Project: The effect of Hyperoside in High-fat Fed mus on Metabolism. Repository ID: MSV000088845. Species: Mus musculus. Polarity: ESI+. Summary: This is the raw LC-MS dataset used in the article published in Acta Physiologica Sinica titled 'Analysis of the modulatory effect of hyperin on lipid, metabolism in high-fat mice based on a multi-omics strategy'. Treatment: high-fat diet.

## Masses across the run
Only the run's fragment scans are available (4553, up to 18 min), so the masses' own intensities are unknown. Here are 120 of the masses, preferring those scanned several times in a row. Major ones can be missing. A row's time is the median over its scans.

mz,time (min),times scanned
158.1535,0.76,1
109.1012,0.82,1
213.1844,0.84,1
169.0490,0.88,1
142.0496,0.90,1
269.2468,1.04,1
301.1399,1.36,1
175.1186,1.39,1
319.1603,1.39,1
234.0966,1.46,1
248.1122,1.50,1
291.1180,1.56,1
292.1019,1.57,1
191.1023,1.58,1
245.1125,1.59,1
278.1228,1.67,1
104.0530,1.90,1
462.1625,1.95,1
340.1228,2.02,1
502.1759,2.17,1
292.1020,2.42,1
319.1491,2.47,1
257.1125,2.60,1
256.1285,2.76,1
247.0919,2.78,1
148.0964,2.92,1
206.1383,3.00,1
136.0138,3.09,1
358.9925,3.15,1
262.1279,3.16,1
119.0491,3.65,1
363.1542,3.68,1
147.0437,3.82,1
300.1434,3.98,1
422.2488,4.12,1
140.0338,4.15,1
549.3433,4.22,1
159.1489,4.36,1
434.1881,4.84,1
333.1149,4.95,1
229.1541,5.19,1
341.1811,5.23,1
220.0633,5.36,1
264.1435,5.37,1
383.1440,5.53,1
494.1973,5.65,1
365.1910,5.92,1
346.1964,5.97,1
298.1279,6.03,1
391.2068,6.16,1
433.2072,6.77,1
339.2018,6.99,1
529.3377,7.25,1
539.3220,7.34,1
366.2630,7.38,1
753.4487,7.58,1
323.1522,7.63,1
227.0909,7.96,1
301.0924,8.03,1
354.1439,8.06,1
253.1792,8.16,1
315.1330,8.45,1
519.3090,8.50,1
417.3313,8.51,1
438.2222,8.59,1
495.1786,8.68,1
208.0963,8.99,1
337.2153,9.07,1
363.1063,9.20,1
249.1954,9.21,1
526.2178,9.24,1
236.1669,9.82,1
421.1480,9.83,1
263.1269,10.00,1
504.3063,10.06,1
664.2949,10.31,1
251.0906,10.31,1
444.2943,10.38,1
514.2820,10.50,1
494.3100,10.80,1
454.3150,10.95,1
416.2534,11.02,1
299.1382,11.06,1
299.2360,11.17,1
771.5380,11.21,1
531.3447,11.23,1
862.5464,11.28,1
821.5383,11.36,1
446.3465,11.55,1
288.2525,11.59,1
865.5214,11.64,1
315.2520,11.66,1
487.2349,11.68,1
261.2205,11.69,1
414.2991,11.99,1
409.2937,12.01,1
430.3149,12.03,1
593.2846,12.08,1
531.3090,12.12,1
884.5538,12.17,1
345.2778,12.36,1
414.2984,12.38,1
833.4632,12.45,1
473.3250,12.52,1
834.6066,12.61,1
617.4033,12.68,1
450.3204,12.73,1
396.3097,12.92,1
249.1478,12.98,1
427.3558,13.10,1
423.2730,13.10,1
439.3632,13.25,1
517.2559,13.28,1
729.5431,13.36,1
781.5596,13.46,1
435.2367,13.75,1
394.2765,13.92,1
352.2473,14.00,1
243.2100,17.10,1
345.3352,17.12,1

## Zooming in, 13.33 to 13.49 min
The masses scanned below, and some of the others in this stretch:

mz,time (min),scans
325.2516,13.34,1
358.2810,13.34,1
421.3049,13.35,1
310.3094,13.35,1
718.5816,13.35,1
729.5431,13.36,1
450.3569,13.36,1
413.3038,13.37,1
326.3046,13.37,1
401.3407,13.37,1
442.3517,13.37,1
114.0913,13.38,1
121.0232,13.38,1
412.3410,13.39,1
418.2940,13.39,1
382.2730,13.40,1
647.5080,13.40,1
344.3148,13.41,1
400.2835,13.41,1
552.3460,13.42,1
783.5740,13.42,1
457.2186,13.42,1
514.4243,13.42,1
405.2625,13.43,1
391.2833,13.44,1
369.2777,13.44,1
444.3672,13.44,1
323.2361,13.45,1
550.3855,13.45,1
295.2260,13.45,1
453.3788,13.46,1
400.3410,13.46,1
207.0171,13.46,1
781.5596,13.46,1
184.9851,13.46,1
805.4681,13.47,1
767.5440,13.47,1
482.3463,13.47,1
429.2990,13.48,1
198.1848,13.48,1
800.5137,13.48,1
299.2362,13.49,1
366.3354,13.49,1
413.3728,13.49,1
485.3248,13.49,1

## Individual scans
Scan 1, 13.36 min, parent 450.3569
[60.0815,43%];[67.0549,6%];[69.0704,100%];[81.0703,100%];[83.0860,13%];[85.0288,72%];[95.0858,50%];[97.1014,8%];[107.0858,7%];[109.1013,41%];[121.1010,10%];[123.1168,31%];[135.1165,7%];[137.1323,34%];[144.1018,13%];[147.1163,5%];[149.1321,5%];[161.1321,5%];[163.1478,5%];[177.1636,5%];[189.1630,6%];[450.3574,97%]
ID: Composition C27H48NO4+; not identified further. Estimated probability 0.99.
Annotated peaks: 450.3574 precursor | 189.1630 C14H21+ | 177.1636 C13H21+ | 163.1478 C12H19+ | 161.1321 C12H17+ | 149.1321 C11H17+ | 147.1163 C11H15+ | 144.1018 C7H14NO2+ | 137.1323 C10H17+ | 135.1165 C10H15+ | 123.1168 C9H15+ | 121.1010 C9H13+ | 109.1013 C8H13+ | 107.0858 C8H11+ | 97.1014 C7H13+ | 95.0858 C7H11+ | 85.0288 C4H5O2+ | 83.0860 C6H11+ | 81.0703 C6H9+ | 69.0704 C5H9+ | 67.0549 C5H7+ | 60.0815 C3H10N+

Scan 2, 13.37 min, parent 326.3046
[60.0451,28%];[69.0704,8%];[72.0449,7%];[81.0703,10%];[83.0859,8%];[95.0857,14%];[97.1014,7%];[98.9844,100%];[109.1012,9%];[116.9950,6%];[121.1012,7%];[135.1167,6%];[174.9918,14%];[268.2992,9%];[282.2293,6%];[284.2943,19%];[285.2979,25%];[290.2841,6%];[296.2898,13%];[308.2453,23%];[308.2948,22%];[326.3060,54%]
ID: Composition C20H40NO2+; not identified further.

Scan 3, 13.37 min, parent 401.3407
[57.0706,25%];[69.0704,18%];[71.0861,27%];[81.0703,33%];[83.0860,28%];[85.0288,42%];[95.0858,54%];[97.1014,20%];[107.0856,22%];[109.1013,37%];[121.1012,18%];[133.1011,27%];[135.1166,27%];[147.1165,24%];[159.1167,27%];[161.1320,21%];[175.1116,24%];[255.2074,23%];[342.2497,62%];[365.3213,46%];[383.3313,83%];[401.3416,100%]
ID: Composition C27H45O2+; not identified further. Estimated probability 1.00. Class: Steroids and steroid derivatives.
Structure candidates for C27H44O2 [M+H]+, most likely first: 5alpha-Cholestane-3,6-dione, CC(C)CCCC(C)C1CCC2C3CC(=O)C4CC(=O)CCC4(C)C3CCC12C: 0.24 | CC(C)CCCC(C)C1CCC2C3CCC4CC(=O)C(=O)CC4(C)C3CCC12C: 0.06 | alfacalcidol, C=C1C(=CC=C2CCCC3(C)C2CCC3C(C)CCCC(C)C)CC(O)CC1O: 0.06 | cholesta-5,7-dien-3beta,25-diol, CC(CCCC(C)(C)O)C1CCC2C3=CC=C4CC(O)CCC4(C)C3CCC21C: 0.05 | something else: 0.59
Annotated peaks: 401.3416 precursor | 383.3313 C27H43O+ (loss of H2O) | 175.1116 C12H15O+ | 161.1320 C12H17+ | 159.1167 C12H15+ | 147.1165 C11H15+ | 135.1166 C10H15+ | 133.1011 C10H13+ | 121.1012 C9H13+ | 109.1013 C8H13+ | 107.0856 C8H11+ | 97.1014 C7H13+ | 95.0858 C7H11+ | 85.0288 C4H5O2+ | 83.0860 C6H11+ | 81.0703 C6H9+ | 71.0861 C5H11+ | 69.0704 C5H9+ | 57.0706 C4H9+

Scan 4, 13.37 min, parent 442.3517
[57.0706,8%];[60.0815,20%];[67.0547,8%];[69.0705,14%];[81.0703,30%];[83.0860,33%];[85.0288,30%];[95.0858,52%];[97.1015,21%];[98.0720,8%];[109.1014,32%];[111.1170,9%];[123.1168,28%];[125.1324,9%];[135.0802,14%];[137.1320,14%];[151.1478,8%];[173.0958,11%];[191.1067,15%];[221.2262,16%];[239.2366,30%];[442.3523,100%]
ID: Level 3: CAR 18:1;O | C25H47NO5 | [M+H]+. The places of the oxygens and of any double bond are not determined.
Annotated peaks: 442.3523 precursor | 239.2366 C16H31O+ | 221.2262 C16H29+ | 191.1067 C12H15O2+ | 173.0958 C12H13O+ | 151.1478 C11H19+ | 137.1320 C10H17+ | 135.0802 C9H11O+ | 125.1324 C9H17+ | 123.1168 C9H15+ | 111.1170 C8H15+ | 109.1014 C8H13+ | 97.1015 C7H13+ | 95.0858 C7H11+ | 85.0288 C4H5O2+ | 83.0860 C6H11+ | 81.0703 C6H9+ | 69.0705 C5H9+ | 67.0547 C5H7+ | 60.0815 C3H10N+ | 57.0706 C4H9+

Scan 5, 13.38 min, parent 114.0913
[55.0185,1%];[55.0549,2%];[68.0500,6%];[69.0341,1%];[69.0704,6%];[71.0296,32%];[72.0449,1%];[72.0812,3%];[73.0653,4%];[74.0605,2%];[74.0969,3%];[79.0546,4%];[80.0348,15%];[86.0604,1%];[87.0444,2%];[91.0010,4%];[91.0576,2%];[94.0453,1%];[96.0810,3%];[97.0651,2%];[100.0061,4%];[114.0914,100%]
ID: Ion C6H12NO+, likely [M+H]+ of C6H11NO; structure open.

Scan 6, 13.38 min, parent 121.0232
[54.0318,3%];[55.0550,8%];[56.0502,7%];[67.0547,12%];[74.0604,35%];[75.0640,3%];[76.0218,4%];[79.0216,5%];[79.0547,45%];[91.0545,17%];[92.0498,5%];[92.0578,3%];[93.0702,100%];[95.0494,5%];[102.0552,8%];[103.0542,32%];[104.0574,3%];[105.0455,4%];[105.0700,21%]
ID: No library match. Formula: undetermined.

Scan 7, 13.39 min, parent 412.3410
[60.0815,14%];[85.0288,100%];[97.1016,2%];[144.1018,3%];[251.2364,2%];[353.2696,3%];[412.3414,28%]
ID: acylcarnitine; CAR 17:1; C24H45NO4; [M+H]+. The chain is known only by its carbons and double bonds.
Annotated peaks: 412.3414 precursor | 85.0288 C4H5O2+ | 60.0815 C3H10N+

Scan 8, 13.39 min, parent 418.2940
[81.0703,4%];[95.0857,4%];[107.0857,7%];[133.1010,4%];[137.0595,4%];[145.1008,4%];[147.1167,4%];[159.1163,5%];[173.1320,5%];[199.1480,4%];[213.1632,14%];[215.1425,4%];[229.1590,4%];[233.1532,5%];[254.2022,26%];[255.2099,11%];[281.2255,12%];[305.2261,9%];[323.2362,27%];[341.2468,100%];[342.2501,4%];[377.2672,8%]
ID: Composition C25H40NO4+; not identified further. Estimated probability 0.94. Class: Steroids and steroid derivatives.
Annotated peaks: 377.2672 C23H37O4+ (loss of C2H3N) | 341.2468 C23H33O2+ (loss of C2H7NO2) | 323.2362 C23H31O+ | 305.2261 C23H29+ | 281.2255 C21H29+ | 255.2099 C19H27+ | 254.2022 C19H26+• | 233.1532 C15H21O2+ | 215.1425 C15H19O+ | 213.1632 C16H21+ | 173.1320 C13H17+ | 159.1163 C12H15+ | 133.1010 C10H13+ | 107.0857 C8H11+

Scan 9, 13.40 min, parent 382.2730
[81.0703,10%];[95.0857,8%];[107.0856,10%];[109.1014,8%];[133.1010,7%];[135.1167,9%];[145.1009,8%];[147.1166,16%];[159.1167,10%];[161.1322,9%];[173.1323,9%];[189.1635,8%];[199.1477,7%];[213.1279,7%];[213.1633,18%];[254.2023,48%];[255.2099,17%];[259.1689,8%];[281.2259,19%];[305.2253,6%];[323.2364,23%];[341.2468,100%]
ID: Ion formula probably C25H36NO2+. Estimated probability 0.88.
Annotated peaks: 341.2468 C23H33O2+ (loss of C2H3N) | 323.2364 C23H31O+ (loss of C2H5NO) | 305.2253 C23H29+ (loss of C2H7NO2) | 281.2259 C21H29+ | 259.1689 C17H23O2+ | 255.2099 C19H27+ | 254.2023 C19H26+• | 213.1633 C16H21+ | 213.1279 C15H17O+ | 199.1477 C15H19+ | 189.1635 C14H21+ | 173.1323 C13H17+ | 161.1322 C12H17+ | 159.1167 C12H15+ | 147.1166 C11H15+ | 145.1009 C11H13+ | 135.1167 C10H15+ | 133.1010 C10H13+ | 109.1014 C8H13+ | 107.0856 C8H11+ | 95.0857 C7H11+ | 81.0703 C6H9+

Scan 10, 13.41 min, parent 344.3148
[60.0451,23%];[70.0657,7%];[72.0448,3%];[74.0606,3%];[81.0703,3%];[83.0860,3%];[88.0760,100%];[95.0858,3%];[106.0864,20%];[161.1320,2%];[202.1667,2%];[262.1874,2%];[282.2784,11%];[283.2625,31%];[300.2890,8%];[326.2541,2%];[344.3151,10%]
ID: Ion C20H42NO3+, likely [M+H]+ of C20H41NO3; structure open. Estimated probability 0.93. Class: Fatty Acyls.
Structure candidates for C20H41NO3 [M+H]+, most likely first: N,N-bis(2-hydroxyethyl)hexadecanamide, CCCCCCCCCCCCCCCC(=O)N(CCO)CCO: 0.45 | 2-(2-hydroxyethylamino)ethyl hexadecanoate, CCCCCCCCCCCCCCCC(=O)OCCNCCO (in silico): 0.05 | something else: 0.50
Annotated peaks: 344.3151 precursor | 300.2890 C18H38NO2+ (loss of C2H4O) | 283.2625 C18H35O2+ (loss of C2H7NO) | 282.2784 C18H36NO+ (loss of C2H6O2) | 106.0864 C4H12NO2+ | 88.0760 C4H10NO+ | 70.0657 C4H8N+ | 60.0451 C2H6NO+

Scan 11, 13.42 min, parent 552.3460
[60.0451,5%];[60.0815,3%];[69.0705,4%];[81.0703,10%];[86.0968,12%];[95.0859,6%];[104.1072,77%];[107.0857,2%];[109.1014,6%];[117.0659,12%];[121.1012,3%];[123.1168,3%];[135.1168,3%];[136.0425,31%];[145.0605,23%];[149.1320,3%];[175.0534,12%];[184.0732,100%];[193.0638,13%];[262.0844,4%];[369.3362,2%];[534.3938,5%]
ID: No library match. Formula: undetermined. By mass alone: 145.0605 C5H9N2O3+, 117.0659 C4H9N2O2+, 109.1014 C8H13+, 104.1072 C5H14NO+, 95.0859 C7H11+, 86.0968 C5H12N+, 81.0703 C6H9+. Commonly read as 104.1072 (choline), though other structures fit.

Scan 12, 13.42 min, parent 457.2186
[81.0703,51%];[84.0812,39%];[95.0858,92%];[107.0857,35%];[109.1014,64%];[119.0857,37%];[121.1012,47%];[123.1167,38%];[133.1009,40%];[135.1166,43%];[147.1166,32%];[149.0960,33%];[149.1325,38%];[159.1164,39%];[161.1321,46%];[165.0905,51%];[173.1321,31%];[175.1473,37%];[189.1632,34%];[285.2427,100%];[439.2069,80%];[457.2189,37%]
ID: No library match. Formula: undetermined. By mass alone: 173.1321 C13H17+, 161.1321 C12H17+, 159.1164 C12H15+, 149.1325 C11H17+, 149.0960 C10H13O+, 147.1166 C11H15+, 135.1166 C10H15+, 133.1009 C10H13+, 123.1167 C9H15+, 121.1012 C9H13+, 119.0857 C9H11+, 109.1014 C8H13+, 107.0857 C8H11+, 95.0858 C7H11+, 84.0812 C5H10N+, 81.0703 C6H9+. Commonly read as 84.0812 (lysine or pipecolate immonium), though other structures fit.

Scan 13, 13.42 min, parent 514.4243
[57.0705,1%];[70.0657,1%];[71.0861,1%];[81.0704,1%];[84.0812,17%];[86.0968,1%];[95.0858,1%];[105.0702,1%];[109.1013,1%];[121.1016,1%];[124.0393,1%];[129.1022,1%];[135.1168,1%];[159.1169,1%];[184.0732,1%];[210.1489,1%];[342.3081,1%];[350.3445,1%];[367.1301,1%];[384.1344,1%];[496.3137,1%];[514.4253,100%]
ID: Ion formula probably C33H56NO3+. Estimated probability 0.53.
Structure candidates for C33H55NO3 [M+H]+, most likely first: CC(C)CCCC(C)C1CCC2C3CC=C4CC(OC(=O)N5CCC(O)CC5)CCC4(C)C3CCC12C: 0.21 | CC(CCCC(C)(C)O)C1CCC2C3CC=C4CC(OC(=O)C5CCCCN5)CCC4(C)C3CCC12C: 0.10 | CC(C)CCCC(C)C1CCC2C3CC4OC45CC(OC(=O)C4CCCCN4)CCC5(C)C3CCC12C: 0.06 | something else: 0.63
Annotated peaks: 514.4253 precursor | 210.1489 C12H20NO2+ | 159.1169 C12H15+ | 135.1168 C10H15+ | 124.0393 C6H6NO2+ | 121.1016 C9H13+ | 109.1013 C8H13+ | 105.0702 C8H9+ | 95.0858 C7H11+ | 86.0968 C5H12N+ | 84.0812 C5H10N+ | 81.0704 C6H9+ | 71.0861 C5H11+ | 70.0657 C4H8N+ | 57.0705 C4H9+

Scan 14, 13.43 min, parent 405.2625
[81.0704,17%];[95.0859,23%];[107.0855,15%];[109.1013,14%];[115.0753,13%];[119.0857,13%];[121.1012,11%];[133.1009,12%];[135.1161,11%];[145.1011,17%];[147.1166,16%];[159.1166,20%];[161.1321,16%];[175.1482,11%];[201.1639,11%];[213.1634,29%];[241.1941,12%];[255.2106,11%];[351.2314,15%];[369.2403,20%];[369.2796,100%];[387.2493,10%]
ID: Composition C24H37O5+; not identified further. Estimated probability 0.96. Class: Steroids and steroid derivatives.
Annotated peaks: 351.2314 C24H31O2+ (loss of 3 H2O) | 255.2106 C19H27+ | 241.1941 C18H25+ | 213.1634 C16H21+ | 201.1639 C15H21+ | 175.1482 C13H19+ | 161.1321 C12H17+ | 159.1166 C12H15+ | 147.1166 C11H15+ | 145.1011 C11H13+ | 135.1161 C10H15+ | 133.1009 C10H13+ | 121.1012 C9H13+ | 119.0857 C9H11+ | 115.0753 C6H11O2+ | 109.1013 C8H13+ | 107.0855 C8H11+ | 95.0859 C7H11+ | 81.0704 C6H9+

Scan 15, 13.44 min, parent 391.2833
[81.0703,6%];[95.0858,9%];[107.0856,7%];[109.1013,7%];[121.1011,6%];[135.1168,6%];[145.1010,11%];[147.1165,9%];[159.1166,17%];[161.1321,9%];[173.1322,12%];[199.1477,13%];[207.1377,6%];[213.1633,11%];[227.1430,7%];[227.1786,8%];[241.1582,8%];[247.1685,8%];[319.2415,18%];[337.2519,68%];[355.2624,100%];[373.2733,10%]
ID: Ion C24H39O4+, likely [M+H]+ of C24H38O4; structure open. Estimated probability 0.78. Class: Steroids and steroid derivatives.
Structure candidates for C24H38O4 [M+H]+, most likely first: CC(CCC(=O)O)C1CCC2C3CC(=O)C4CC(O)CCC4(C)C3CCC12C: 0.09 | 3beta,7beta-Dihydroxychol-5-en-24-oic Acid, CC(CCC(=O)O)C1CCC2C3C(O)C=C4CC(O)CCC4(C)C3CCC12C: 0.05 | something else: 0.86
Annotated peaks: 373.2733 C24H37O3+ (loss of H2O) | 355.2624 C24H35O2+ (loss of 2 H2O) | 337.2519 C24H33O+ (loss of 3 H2O) | 319.2415 C24H31+ | 247.1685 C16H23O2+ | 227.1786 C17H23+ | 213.1633 C16H21+ | 207.1377 C13H19O2+ | 199.1477 C15H19+ | 173.1322 C13H17+ | 161.1321 C12H17+ | 159.1166 C12H15+ | 147.1165 C11H15+ | 145.1010 C11H13+ | 135.1168 C10H15+ | 121.1011 C9H13+ | 109.1013 C8H13+ | 107.0856 C8H11+ | 95.0858 C7H11+ | 81.0703 C6H9+

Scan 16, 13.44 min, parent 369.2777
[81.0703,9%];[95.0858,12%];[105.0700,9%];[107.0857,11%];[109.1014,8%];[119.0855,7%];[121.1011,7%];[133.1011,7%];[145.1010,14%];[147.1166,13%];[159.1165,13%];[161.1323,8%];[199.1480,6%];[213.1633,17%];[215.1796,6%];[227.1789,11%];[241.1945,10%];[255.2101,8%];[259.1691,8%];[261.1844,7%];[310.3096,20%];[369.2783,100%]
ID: Composition C25H37O2+; not identified further. Estimated probability 0.99. Class: Steroids and steroid derivatives.
Annotated peaks: 369.2783 precursor | 261.1844 C17H25O2+ | 259.1691 C17H23O2+ | 255.2101 C19H27+ | 241.1945 C18H25+ | 227.1789 C17H23+ | 215.1796 C16H23+ | 213.1633 C16H21+ | 199.1480 C15H19+ | 161.1323 C12H17+ | 159.1165 C12H15+ | 147.1166 C11H15+ | 145.1010 C11H13+ | 133.1011 C10H13+ | 121.1011 C9H13+ | 119.0855 C9H11+ | 109.1014 C8H13+ | 107.0857 C8H11+ | 105.0700 C8H9+ | 95.0858 C7H11+ | 81.0703 C6H9+

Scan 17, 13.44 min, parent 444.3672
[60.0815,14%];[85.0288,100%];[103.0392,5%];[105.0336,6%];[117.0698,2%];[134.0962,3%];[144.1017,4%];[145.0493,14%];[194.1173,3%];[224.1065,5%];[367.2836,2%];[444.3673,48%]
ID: CAR 18:0;O, C25H49NO5, [M+H]+; acylcarnitine by its class-specific fragments. The places of the oxygens and of any double bond are not determined.
Annotated peaks: 444.3673 precursor | 145.0493 C6H9O4+ | 105.0336 C7H5O+ | 103.0392 C4H7O3+ | 85.0288 C4H5O2+ | 60.0815 C3H10N+

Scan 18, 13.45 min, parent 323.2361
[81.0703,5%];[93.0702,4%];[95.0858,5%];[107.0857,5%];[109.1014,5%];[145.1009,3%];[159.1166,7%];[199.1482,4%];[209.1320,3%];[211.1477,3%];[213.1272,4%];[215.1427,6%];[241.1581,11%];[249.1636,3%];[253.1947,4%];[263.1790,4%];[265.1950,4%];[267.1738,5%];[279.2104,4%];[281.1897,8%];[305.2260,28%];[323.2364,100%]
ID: Composition C23H31O+; not identified further. Estimated probability 0.97.
Annotated peaks: 323.2364 precursor | 305.2260 C23H29+ (loss of H2O) | 281.1897 C20H25O+ (loss of C3H6) | 279.2104 C21H27+ (loss of C2H4O) | 267.1738 C19H23O+ (loss of C4H8) | 265.1950 C20H25+ (loss of C3H6O) | 263.1790 C20H23+ (loss of C3H8O) | 253.1947 C19H25+ (loss of C4H6O) | 249.1636 C19H21+ (loss of C4H10O) | 241.1581 C17H21O+ (loss of C6H10) | 215.1427 C15H19O+ | 213.1272 C15H17O+ | 211.1477 C16H19+ | 209.1320 C16H17+ | 199.1482 C15H19+ | 159.1166 C12H15+ | 145.1009 C11H13+ | 109.1014 C8H13+ | 107.0857 C8H11+ | 95.0858 C7H11+ | 93.0702 C7H9+ | 81.0703 C6H9+

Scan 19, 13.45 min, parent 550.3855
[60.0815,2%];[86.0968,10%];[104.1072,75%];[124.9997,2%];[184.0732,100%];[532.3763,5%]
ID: Lipid: LPC 20:1 (C28H56NO7P, [M+H]+).
Annotated peaks: 532.3763 C28H55NO6P+ (loss of H2O) | 184.0732 C5H15NO4P+ | 104.1072 C5H14NO+ | 86.0968 C5H12N+

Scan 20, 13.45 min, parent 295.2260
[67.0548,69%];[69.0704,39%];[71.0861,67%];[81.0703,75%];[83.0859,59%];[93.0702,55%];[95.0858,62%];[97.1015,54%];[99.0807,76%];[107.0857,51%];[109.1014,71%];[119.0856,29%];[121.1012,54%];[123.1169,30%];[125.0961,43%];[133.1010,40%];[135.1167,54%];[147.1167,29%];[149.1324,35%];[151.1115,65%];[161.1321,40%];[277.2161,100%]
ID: Composition C18H31O3+; not identified further. Estimated probability 1.00.
Annotated peaks: 277.2161 C18H29O2+ (loss of H2O) | 161.1321 C12H17+ | 151.1115 C10H15O+ | 149.1324 C11H17+ | 147.1167 C11H15+ | 135.1167 C10H15+ | 133.1010 C10H13+ | 125.0961 C8H13O+ | 123.1169 C9H15+ | 121.1012 C9H13+ | 119.0856 C9H11+ | 109.1014 C8H13+ | 107.0857 C8H11+ | 99.0807 C6H11O+ | 97.1015 C7H13+ | 95.0858 C7H11+ | 93.0702 C7H9+ | 83.0859 C6H11+ | 81.0703 C6H9+ | 71.0861 C5H11+ | 69.0704 C5H9+ | 67.0548 C5H7+

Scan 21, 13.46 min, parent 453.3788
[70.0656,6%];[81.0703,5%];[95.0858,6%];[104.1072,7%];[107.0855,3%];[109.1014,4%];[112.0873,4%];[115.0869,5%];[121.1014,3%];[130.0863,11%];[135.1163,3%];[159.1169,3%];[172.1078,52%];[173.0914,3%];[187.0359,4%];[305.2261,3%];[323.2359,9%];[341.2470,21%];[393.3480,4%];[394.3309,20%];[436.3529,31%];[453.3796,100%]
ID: Ion C25H49N4O3+, likely [M+H]+ of C25H48N4O3; structure open. Estimated probability 0.91. Class: Carboxylic acids and derivatives.
Annotated peaks: 453.3796 precursor | 436.3529 C25H46N3O3+ (loss of NH3) | 394.3309 C24H44NO3+ (loss of CH5N3) | 393.3480 C24H45N2O2+ (loss of CH4N2O) | 173.0914 C7H13N2O3+ | 172.1078 C7H14N3O2+ | 159.1169 C12H15+ | 135.1163 C10H15+ | 130.0863 C6H12NO2+ | 121.1014 C9H13+ | 115.0869 C5H11N2O+ | 112.0873 C5H10N3+ | 109.1014 C8H13+ | 107.0855 C8H11+ | 104.1072 C5H14NO+ | 95.0858 C7H11+ | 81.0703 C6H9+ | 70.0656 C4H8N+

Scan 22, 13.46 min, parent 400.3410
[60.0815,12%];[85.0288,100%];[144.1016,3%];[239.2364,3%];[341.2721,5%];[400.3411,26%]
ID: Composition C23H46NO4+; not identified further. Estimated probability 1.00. Class: Fatty Acyls.
Annotated peaks: 400.3411 precursor | 85.0288 C4H5O2+ | 60.0815 C3H10N+

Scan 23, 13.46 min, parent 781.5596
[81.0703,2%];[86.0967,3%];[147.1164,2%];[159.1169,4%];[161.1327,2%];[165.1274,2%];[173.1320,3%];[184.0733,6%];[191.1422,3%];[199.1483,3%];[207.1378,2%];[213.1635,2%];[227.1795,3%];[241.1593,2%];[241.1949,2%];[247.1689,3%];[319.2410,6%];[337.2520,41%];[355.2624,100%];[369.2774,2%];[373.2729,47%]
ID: Composition C48H77O8+; not identified further. Estimated probability 1.00. Class: Steroids and steroid derivatives.
Annotated peaks: 373.2729 C24H37O3+ | 355.2624 C24H35O2+ | 337.2520 C24H33O+ | 319.2410 C24H31+ | 159.1169 C12H15+

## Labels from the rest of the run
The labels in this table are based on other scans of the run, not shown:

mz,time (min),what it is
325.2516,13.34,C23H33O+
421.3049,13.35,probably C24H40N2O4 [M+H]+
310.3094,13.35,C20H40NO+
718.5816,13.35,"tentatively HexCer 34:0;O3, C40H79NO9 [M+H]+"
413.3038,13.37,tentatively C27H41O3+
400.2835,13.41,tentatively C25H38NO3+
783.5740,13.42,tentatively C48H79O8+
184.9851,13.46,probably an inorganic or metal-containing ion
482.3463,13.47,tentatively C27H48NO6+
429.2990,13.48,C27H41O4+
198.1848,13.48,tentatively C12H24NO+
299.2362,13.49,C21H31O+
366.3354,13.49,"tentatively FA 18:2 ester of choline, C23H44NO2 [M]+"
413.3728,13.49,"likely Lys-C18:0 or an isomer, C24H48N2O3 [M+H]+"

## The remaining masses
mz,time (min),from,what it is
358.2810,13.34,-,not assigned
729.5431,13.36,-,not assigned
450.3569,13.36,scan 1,C27H48NO4+
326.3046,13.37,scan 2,probably C20H40NO2+
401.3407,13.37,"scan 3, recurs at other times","C27H45O2+ (perhaps background, or a peak's tail)"
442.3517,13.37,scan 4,"CAR 18:1;O, C25H47NO5 [M+H]+"
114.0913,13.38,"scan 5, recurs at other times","probably C6H11NO [M+H]+ (perhaps background, or a peak's tail)"
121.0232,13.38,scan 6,not assigned
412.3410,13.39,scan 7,"CAR 17:1, C24H45NO4 [M+H]+"
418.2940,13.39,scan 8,C25H40NO4+
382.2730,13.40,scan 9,tentatively C25H36NO2+
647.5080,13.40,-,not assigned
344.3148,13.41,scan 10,probably C20H41NO3 [M+H]+
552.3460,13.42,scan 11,not assigned
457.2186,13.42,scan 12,not assigned
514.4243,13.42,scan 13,tentatively C33H56NO3+
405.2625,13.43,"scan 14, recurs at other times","C24H37O5+ (perhaps background, or a peak's tail)"
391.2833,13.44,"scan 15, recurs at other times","probably C24H38O4 [M+H]+ (perhaps background, or a peak's tail)"
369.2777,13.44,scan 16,C25H37O2+
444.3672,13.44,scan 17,"CAR 18:0;O, C25H49NO5 [M+H]+"
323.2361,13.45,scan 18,C23H31O+
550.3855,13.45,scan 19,"LPC 20:1, C28H56NO7P [M+H]+"
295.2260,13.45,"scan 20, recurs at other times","C18H31O3+ (perhaps background, or a peak's tail)"
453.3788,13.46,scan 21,probably C25H48N4O3 [M+H]+
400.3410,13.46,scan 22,C23H46NO4+
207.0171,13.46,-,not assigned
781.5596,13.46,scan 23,C48H77O8+
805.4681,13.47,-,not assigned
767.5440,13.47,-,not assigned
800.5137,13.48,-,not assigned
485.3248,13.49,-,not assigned